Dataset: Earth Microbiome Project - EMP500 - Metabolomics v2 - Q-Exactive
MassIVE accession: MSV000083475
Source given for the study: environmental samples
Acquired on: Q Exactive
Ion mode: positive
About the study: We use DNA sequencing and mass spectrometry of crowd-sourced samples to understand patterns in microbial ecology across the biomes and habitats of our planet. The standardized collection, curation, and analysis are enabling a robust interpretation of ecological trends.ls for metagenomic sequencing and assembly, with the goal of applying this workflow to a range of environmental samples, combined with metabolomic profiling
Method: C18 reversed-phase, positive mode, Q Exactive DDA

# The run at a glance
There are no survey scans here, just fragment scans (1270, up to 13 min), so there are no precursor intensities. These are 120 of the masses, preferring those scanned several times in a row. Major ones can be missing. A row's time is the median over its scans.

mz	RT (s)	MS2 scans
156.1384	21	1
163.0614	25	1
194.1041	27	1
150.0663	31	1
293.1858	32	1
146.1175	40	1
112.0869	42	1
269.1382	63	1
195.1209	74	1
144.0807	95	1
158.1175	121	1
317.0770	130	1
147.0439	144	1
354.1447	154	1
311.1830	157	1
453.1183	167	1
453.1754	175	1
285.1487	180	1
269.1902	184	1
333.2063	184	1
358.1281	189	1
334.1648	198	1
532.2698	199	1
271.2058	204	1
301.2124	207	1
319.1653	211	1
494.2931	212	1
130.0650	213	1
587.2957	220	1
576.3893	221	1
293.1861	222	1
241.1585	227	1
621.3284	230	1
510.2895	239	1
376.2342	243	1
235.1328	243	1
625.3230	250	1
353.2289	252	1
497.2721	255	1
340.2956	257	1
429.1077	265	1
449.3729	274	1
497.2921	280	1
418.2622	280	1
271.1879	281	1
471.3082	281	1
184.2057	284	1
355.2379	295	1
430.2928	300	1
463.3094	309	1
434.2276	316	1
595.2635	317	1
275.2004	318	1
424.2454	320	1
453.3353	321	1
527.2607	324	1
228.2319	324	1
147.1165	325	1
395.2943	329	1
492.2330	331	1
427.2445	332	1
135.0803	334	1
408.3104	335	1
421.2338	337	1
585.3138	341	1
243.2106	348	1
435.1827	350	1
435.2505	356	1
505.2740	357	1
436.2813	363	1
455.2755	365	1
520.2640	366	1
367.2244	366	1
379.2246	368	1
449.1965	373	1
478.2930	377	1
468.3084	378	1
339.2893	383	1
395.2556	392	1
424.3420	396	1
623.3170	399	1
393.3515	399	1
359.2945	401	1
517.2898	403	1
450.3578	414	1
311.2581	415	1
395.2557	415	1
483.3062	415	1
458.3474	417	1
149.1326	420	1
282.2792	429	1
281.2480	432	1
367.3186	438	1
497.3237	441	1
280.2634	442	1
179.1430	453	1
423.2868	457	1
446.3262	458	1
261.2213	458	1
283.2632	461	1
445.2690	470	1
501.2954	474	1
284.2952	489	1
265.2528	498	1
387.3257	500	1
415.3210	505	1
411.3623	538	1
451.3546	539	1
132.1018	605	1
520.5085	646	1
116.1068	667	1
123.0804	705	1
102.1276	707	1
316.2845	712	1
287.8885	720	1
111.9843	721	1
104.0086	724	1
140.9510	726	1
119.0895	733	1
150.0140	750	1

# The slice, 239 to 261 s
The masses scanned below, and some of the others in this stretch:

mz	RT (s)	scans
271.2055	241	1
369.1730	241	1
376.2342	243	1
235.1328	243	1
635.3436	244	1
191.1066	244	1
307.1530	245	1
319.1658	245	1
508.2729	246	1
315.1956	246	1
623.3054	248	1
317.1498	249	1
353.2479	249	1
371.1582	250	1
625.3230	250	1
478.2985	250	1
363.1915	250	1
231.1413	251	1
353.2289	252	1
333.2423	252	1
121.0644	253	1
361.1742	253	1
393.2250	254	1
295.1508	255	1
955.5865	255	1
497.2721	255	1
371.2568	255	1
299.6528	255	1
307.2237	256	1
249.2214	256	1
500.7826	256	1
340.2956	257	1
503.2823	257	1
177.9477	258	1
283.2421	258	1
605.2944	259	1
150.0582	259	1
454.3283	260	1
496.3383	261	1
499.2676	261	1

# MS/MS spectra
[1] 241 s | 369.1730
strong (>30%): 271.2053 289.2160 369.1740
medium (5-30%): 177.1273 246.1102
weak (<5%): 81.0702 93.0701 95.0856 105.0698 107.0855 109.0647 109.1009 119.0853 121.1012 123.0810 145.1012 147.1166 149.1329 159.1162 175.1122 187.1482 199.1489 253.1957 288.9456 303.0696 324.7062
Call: C19H29O5S+; most likely C19H28O5S as [M+H]+. No structure assigned. Confidence 0.95.
Peaks: m/z 107.0855 C8H11+; m/z 109.0647 C7H9O+; m/z 177.1273 C12H17O+; m/z 187.1482 C14H19+; m/z 271.2053 C19H27O+ loss of H2O4S; m/z 289.2160 C19H29O2+ loss of SO3; m/z 369.1740 C19H29O5S+ (precursor)
Chance of each structure for C19H28O5S [M+H]+: testosterone sulfate, CC12CCC(=O)C=C1CCC1C2CCC2(C)C(OS(=O)(=O)O)CCC12 20%; CC12CCC3C(CCC4CC(OS(=O)(=O)O)CCC43C)C1C=CC2=O 7%; not listed 73%

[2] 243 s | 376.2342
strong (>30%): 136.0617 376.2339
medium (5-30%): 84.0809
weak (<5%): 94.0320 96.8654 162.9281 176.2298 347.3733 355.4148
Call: Small ions: 136.0617 C5H6N5+, 84.0809 C5H10N+. Ranked ion formulas (unconfirmed): C19H30N5O3+ 0.32.

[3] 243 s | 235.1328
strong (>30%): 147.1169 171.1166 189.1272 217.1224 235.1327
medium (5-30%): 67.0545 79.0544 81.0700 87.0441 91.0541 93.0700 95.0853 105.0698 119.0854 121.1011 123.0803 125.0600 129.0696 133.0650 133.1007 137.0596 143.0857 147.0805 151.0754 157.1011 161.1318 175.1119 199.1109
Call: Mass differences fit H2O to 217.1224, CH2O2 to 189.1272, CH2O2 + H2O to 171.1166, C2H2O3 to 161.1318. Small ions: 171.1166 C13H15+, 157.1011 C12H13+, 151.0754 C9H11O2+, 147.1169 C11H15+, 143.0857 C11H11+, 133.1007 C10H13+, 129.0696 C10H9+, 125.0600 C7H9O2+, 123.0803 C8H11O+, 121.1011 C9H13+, 119.0854 C9H11+, 105.0698 C8H9+, 95.0853 C7H11+, 93.0700 C7H9+, 91.0541 C7H7+, 87.0441 C4H7O2+, 81.0700 C6H9+, 79.0544 C6H7+, 67.0545 C5H7+.

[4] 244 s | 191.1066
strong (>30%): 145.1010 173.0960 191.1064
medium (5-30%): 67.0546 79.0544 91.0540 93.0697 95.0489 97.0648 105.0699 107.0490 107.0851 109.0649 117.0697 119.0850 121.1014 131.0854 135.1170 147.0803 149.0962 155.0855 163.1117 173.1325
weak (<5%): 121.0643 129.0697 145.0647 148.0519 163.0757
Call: The ion is C12H15O2+. Confidence 1.00.
Peaks: m/z 67.0546 C5H7+; m/z 79.0544 C6H7+; m/z 91.0540 C7H7+; m/z 93.0697 C7H9+ loss of C5H6O2; m/z 95.0489 C6H7O+ loss of C6H8O; m/z 97.0648 C6H9O+ loss of C6H6O; m/z 105.0699 C8H9+ loss of C4H6O2; m/z 107.0490 C7H7O+ loss of C5H8O; m/z 107.0851 C8H11+ loss of C4H4O2; m/z 109.0649 C7H9O+ loss of C5H6O; m/z 117.0697 C9H9+ loss of C3H6O2; m/z 119.0850 C9H11+ loss of C3H4O2; m/z 121.0643 C8H9O+ loss of C4H6O; m/z 121.1014 C9H13+ loss of C3H2O2; m/z 129.0697 C10H9+ loss of C2H6O2; m/z 131.0854 C10H11+ loss of C2H4O2; m/z 135.1170 C10H15+ loss of C2O2; m/z 145.0647 C10H9O+ loss of C2H6O; m/z 145.1010 C11H13+ loss of CH2O2; m/z 147.0803 C10H11O+ loss of C2H4O; m/z 149.0962 C10H13O+ loss of C2H2O; m/z 155.0855 C12H11+ loss of 2 H2O; m/z 163.0757 C10H11O2+ loss of C2H4; m/z 163.1117 C11H15O+ loss of CO; m/z 173.0960 C12H13O+ loss of H2O; m/z 191.1064 C12H15O2+ (precursor)

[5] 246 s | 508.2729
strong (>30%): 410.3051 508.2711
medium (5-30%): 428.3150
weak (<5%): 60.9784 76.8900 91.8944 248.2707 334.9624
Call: The ion is C27H42NO6S+. Confidence 0.96. Class: Steroids and steroid derivatives.
Peaks: m/z 410.3051 C27H40NO2+ loss of H2O4S; m/z 428.3150 C27H42NO3+ loss of SO3; m/z 508.2711 C27H42NO6S+ (precursor)

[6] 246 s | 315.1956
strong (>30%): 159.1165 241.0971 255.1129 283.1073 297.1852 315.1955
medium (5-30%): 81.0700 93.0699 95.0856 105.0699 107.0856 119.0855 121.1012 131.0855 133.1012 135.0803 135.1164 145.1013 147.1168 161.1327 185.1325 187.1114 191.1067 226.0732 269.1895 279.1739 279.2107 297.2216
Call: The ion is C20H27O3+. Confidence 1.00.
Peaks: m/z 81.0700 C6H9+; m/z 93.0699 C7H9+; m/z 95.0856 C7H11+; m/z 105.0699 C8H9+; m/z 107.0856 C8H11+; m/z 119.0855 C9H11+; m/z 121.1012 C9H13+; m/z 131.0855 C10H11+; m/z 133.1012 C10H13+; m/z 135.0803 C9H11O+; m/z 135.1164 C10H15+; m/z 145.1013 C11H13+; m/z 147.1168 C11H15+; m/z 159.1165 C12H15+; m/z 161.1327 C12H17+; m/z 185.1325 C14H17+; m/z 187.1114 C13H15O+; m/z 191.1067 C12H15O2+; m/z 269.1895 C19H25O+ loss of CH2O2; m/z 279.1739 C20H23O+ loss of 2 H2O; m/z 297.1852 C20H25O2+ loss of H2O; m/z 315.1955 C20H27O3+ (precursor)

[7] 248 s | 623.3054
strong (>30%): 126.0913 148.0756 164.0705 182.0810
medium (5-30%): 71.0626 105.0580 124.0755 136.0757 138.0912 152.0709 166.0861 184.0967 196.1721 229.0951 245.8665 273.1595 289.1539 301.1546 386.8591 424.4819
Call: Small ions: 152.0709 C8H10NO2+, 138.0912 C8H12NO+, 136.0757 C8H10NO+, 126.0913 C7H12NO+, 124.0755 C7H10NO+.

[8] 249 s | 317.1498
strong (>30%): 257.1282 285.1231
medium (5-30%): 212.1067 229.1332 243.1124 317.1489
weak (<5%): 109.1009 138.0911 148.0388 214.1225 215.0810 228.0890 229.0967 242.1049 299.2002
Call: C17H21N2O4+; most likely C17H20N2O4 as [M+H]+. No structure assigned. Confidence 0.83.
Peaks: m/z 212.1067 C14H14NO+; m/z 229.0967 C13H13N2O2+ loss of C4H8O2; m/z 229.1332 C14H17N2O+ loss of C3H4O3; m/z 243.1124 C14H15N2O2+ loss of C3H6O2; m/z 257.1282 C15H17N2O2+ loss of C2H4O2; m/z 285.1231 C16H17N2O3+ loss of CH4O; m/z 317.1489 C17H21N2O4+ (precursor)

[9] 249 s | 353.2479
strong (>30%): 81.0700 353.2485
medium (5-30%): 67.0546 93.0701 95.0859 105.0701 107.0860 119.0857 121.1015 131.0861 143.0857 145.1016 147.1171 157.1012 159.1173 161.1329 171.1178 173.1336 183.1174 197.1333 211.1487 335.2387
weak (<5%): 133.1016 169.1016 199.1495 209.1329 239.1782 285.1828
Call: The ion is C24H33O2+. Confidence 0.99. Class: Steroids and steroid derivatives.
Peaks: m/z 67.0546 C5H7+; m/z 81.0700 C6H9+; m/z 93.0701 C7H9+; m/z 95.0859 C7H11+; m/z 105.0701 C8H9+; m/z 107.0860 C8H11+; m/z 119.0857 C9H11+; m/z 121.1015 C9H13+; m/z 131.0861 C10H11+; m/z 133.1016 C10H13+; m/z 143.0857 C11H11+; m/z 145.1016 C11H13+; m/z 147.1171 C11H15+; m/z 157.1012 C12H13+; m/z 159.1173 C12H15+; m/z 161.1329 C12H17+; m/z 169.1016 C13H13+; m/z 171.1178 C13H15+; m/z 183.1174 C14H15+; m/z 197.1333 C15H17+; m/z 209.1329 C16H17+; m/z 211.1487 C16H19+; m/z 353.2485 C24H33O2+ (precursor)

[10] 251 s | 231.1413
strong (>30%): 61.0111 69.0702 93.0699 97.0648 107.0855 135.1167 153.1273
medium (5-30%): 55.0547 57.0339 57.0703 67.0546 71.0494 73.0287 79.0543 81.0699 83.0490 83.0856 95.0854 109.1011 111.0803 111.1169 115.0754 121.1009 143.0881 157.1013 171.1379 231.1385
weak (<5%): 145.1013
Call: The ion is C12H23O2S+. Confidence 0.99.
Peaks: m/z 55.0547 C4H7+; m/z 57.0339 C3H5O+; m/z 57.0703 C4H9+; m/z 61.0111 C2H5S+; m/z 67.0546 C5H7+; m/z 69.0702 C5H9+; m/z 71.0494 C4H7O+; m/z 73.0287 C3H5O2+; m/z 79.0543 C6H7+; m/z 81.0699 C6H9+; m/z 83.0490 C5H7O+; m/z 83.0856 C6H11+; m/z 93.0699 C7H9+; m/z 95.0854 C7H11+; m/z 97.0648 C6H9O+; m/z 107.0855 C8H11+; m/z 109.1011 C8H13+; m/z 111.0803 C7H11O+; m/z 111.1169 C8H15+; m/z 115.0754 C6H11O2+; m/z 121.1009 C9H13+; m/z 135.1167 C10H15+; m/z 143.0881 C8H15S+ loss of C4H8O2; m/z 145.1013 C11H13+; m/z 153.1273 C10H17O+ loss of C2H6OS; m/z 171.1379 C10H19O2+ loss of C2H4S

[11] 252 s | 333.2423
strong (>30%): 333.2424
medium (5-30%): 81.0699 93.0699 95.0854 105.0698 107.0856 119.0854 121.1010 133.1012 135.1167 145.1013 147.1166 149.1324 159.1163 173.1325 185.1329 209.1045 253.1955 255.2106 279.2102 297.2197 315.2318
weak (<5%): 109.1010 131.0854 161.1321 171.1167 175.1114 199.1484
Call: C21H33O3+; most likely C21H32O3 as [M+H]+. No structure assigned. Confidence 0.90. Class: Steroids and steroid derivatives.
Peaks: m/z 81.0699 C6H9+; m/z 93.0699 C7H9+; m/z 95.0854 C7H11+; m/z 105.0698 C8H9+; m/z 107.0856 C8H11+; m/z 109.1010 C8H13+; m/z 119.0854 C9H11+; m/z 121.1010 C9H13+; m/z 131.0854 C10H11+; m/z 133.1012 C10H13+; m/z 135.1167 C10H15+; m/z 145.1013 C11H13+; m/z 147.1166 C11H15+; m/z 149.1324 C11H17+; m/z 159.1163 C12H15+; m/z 161.1321 C12H17+; m/z 171.1167 C13H15+; m/z 173.1325 C13H17+; m/z 175.1114 C12H15O+; m/z 185.1329 C14H17+; m/z 199.1484 C15H19+; m/z 253.1955 C19H25+; m/z 255.2106 C19H27+ loss of C2H6O3; m/z 279.2102 C21H27+ loss of 3 H2O; m/z 315.2318 C21H31O2+ loss of H2O; m/z 333.2424 C21H33O3+ (precursor)
Chance of each structure for C21H32O3 [M+H]+: CC12CCC3C(CCC4CC(O)CCC43C)C1CC=C2C(=O)CO (in silico) 10%; Alfaxalone, CC(=O)C1CCC2C3CCC4CC(O)CCC4(C)C3C(=O)CC12C 7%; CC(=O)C1=CC(O)C2C3CCC4CC(O)CCC4(C)C3CCC12C 6%; CC(=O)C1CC2C3CCC4CC(O)CCC4(C)C3CCC2(C)C1=O 4%; CC(=O)C12OC1CC1C3CCC4CC(O)CCC4(C)C3CCC12C 3%; not listed 70%

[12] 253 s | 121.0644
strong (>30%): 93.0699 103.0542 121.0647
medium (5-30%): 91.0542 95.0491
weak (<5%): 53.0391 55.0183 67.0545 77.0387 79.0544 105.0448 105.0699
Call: The ion is C8H9O+. Confidence 1.00.
Peaks: m/z 53.0391 C4H5+ loss of C4H4O; m/z 79.0544 C6H7+ loss of C2H2O; m/z 91.0542 C7H7+ loss of CH2O; m/z 93.0699 C7H9+ loss of CO; m/z 95.0491 C6H7O+ loss of C2H2; m/z 103.0542 C8H7+ loss of H2O; m/z 121.0647 C8H9O+ (precursor)

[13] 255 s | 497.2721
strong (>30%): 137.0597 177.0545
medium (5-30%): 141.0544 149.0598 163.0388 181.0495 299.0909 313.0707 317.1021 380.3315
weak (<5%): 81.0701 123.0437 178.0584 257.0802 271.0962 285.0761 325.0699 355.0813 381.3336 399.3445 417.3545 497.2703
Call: Small ions: 141.0544 C7H9O3+, 137.0597 C8H9O2+. Ranked ion formulas (unconfirmed): C24H42NaO9+ 0.18.

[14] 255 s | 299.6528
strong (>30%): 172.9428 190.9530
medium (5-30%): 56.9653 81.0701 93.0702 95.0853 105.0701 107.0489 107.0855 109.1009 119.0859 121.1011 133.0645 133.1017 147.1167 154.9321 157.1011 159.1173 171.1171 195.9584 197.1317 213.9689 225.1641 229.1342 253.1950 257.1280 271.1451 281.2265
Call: Small ions: 95.0853 C7H11+, 93.0702 C7H9+, 81.0701 C6H9+.

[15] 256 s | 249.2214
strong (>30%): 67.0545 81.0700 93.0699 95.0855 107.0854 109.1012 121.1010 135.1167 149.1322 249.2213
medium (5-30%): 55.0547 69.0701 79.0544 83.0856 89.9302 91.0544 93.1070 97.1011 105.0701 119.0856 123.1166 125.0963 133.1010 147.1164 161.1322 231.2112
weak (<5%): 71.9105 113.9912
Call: The ion is C17H29O+. Confidence 1.00.
Peaks: m/z 55.0547 C4H7+; m/z 67.0545 C5H7+; m/z 69.0701 C5H9+; m/z 79.0544 C6H7+; m/z 81.0700 C6H9+; m/z 83.0856 C6H11+; m/z 91.0544 C7H7+; m/z 93.0699 C7H9+; m/z 95.0855 C7H11+; m/z 97.1011 C7H13+; m/z 105.0701 C8H9+; m/z 107.0854 C8H11+; m/z 109.1012 C8H13+; m/z 119.0856 C9H11+; m/z 121.1010 C9H13+; m/z 123.1166 C9H15+; m/z 125.0963 C8H13O+; m/z 133.1010 C10H13+; m/z 135.1167 C10H15+; m/z 147.1164 C11H15+; m/z 149.1322 C11H17+; m/z 161.1322 C12H17+ loss of C5H12O; m/z 231.2112 C17H27+ loss of H2O; m/z 249.2213 C17H29O+ (precursor)

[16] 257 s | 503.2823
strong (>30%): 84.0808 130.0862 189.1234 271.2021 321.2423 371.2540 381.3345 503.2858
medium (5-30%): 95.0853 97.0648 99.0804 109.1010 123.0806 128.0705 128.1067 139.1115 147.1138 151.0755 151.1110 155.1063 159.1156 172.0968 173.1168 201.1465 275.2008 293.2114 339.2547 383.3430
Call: Small ions: 173.1168 C9H17O3+, 172.0968 C8H14NO3+, 155.1063 C9H15O2+, 151.0755 C9H11O2+, 139.1115 C9H15O+, 130.0862 C6H12NO2+, 128.1067 C7H14NO+, 128.0705 C6H10NO2+, 123.0806 C8H11O+, 109.1010 C8H13+, 99.0804 C6H11O+, 97.0648 C6H9O+, 95.0853 C7H11+, 84.0808 C5H10N+.

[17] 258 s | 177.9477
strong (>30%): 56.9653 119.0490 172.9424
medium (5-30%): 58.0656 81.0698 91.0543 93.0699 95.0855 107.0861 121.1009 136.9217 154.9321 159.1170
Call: Reads as inorganic or metal-containing ion. Confidence 0.80.

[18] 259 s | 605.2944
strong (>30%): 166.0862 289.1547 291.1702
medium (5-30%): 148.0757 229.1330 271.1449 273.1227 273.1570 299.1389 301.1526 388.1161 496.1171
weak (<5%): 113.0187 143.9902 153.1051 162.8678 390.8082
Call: C33H41N4O7+; most likely C33H40N4O7 as [M+H]+. No structure assigned. Confidence 0.71. Class: Tetrapyrroles and derivatives.
Peaks: m/z 148.0757 C9H10NO+; m/z 166.0862 C9H12NO2+; m/z 229.1330 C14H17N2O+; m/z 271.1449 C16H19N2O2+; m/z 273.1227 C15H17N2O3+; m/z 289.1547 C16H21N2O3+; m/z 291.1702 C16H23N2O3+; m/z 299.1389 C17H19N2O3+

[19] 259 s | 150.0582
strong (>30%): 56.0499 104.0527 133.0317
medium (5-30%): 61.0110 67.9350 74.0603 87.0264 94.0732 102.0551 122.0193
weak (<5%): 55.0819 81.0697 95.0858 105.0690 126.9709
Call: [M+H]+ of Methionine (C5H11NO2S); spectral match. O=C(O)C(N)CCSC.
Peaks: m/z 56.0499 C3H6N+ loss of C2H6O2S; m/z 61.0110 C2H5S+ loss of C3H7NO2; m/z 74.0603 C3H8NO+ loss of C2H4OS; m/z 87.0264 C4H7S+ loss of CH5NO2; m/z 102.0551 C4H8NO2+ loss of CH4S; m/z 104.0527 C4H10NS+ loss of CH2O2; m/z 133.0317 C5H9O2S+ loss of NH3

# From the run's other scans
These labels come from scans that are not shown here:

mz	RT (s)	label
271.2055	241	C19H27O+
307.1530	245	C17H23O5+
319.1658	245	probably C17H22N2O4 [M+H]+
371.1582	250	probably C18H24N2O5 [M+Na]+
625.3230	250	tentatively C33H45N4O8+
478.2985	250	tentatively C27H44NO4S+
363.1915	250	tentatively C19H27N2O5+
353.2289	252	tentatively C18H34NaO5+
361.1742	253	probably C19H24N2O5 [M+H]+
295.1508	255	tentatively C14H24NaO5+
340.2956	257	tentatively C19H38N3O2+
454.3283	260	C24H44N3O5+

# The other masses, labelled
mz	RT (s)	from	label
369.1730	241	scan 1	probably C19H28O5S [M+H]+
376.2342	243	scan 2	not assigned
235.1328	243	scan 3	not assigned
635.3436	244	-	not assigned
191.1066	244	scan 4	C12H15O2+
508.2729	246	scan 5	C27H42NO6S+
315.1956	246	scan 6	C20H27O3+
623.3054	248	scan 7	not assigned
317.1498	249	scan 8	probably C17H20N2O4 [M+H]+
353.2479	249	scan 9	C24H33O2+
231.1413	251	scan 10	C12H23O2S+
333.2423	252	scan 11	probably C21H32O3 [M+H]+
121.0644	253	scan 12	C8H9O+
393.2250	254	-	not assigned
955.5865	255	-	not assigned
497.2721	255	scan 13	not assigned
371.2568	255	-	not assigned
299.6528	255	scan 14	not assigned
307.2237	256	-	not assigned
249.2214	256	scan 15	C17H29O+
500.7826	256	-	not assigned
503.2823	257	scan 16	not assigned
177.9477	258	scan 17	probably an inorganic or metal-containing ion
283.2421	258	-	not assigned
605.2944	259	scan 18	probably C33H40N4O7 [M+H]+
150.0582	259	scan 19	putatively Methionine, C5H11NO2S [M+H]+
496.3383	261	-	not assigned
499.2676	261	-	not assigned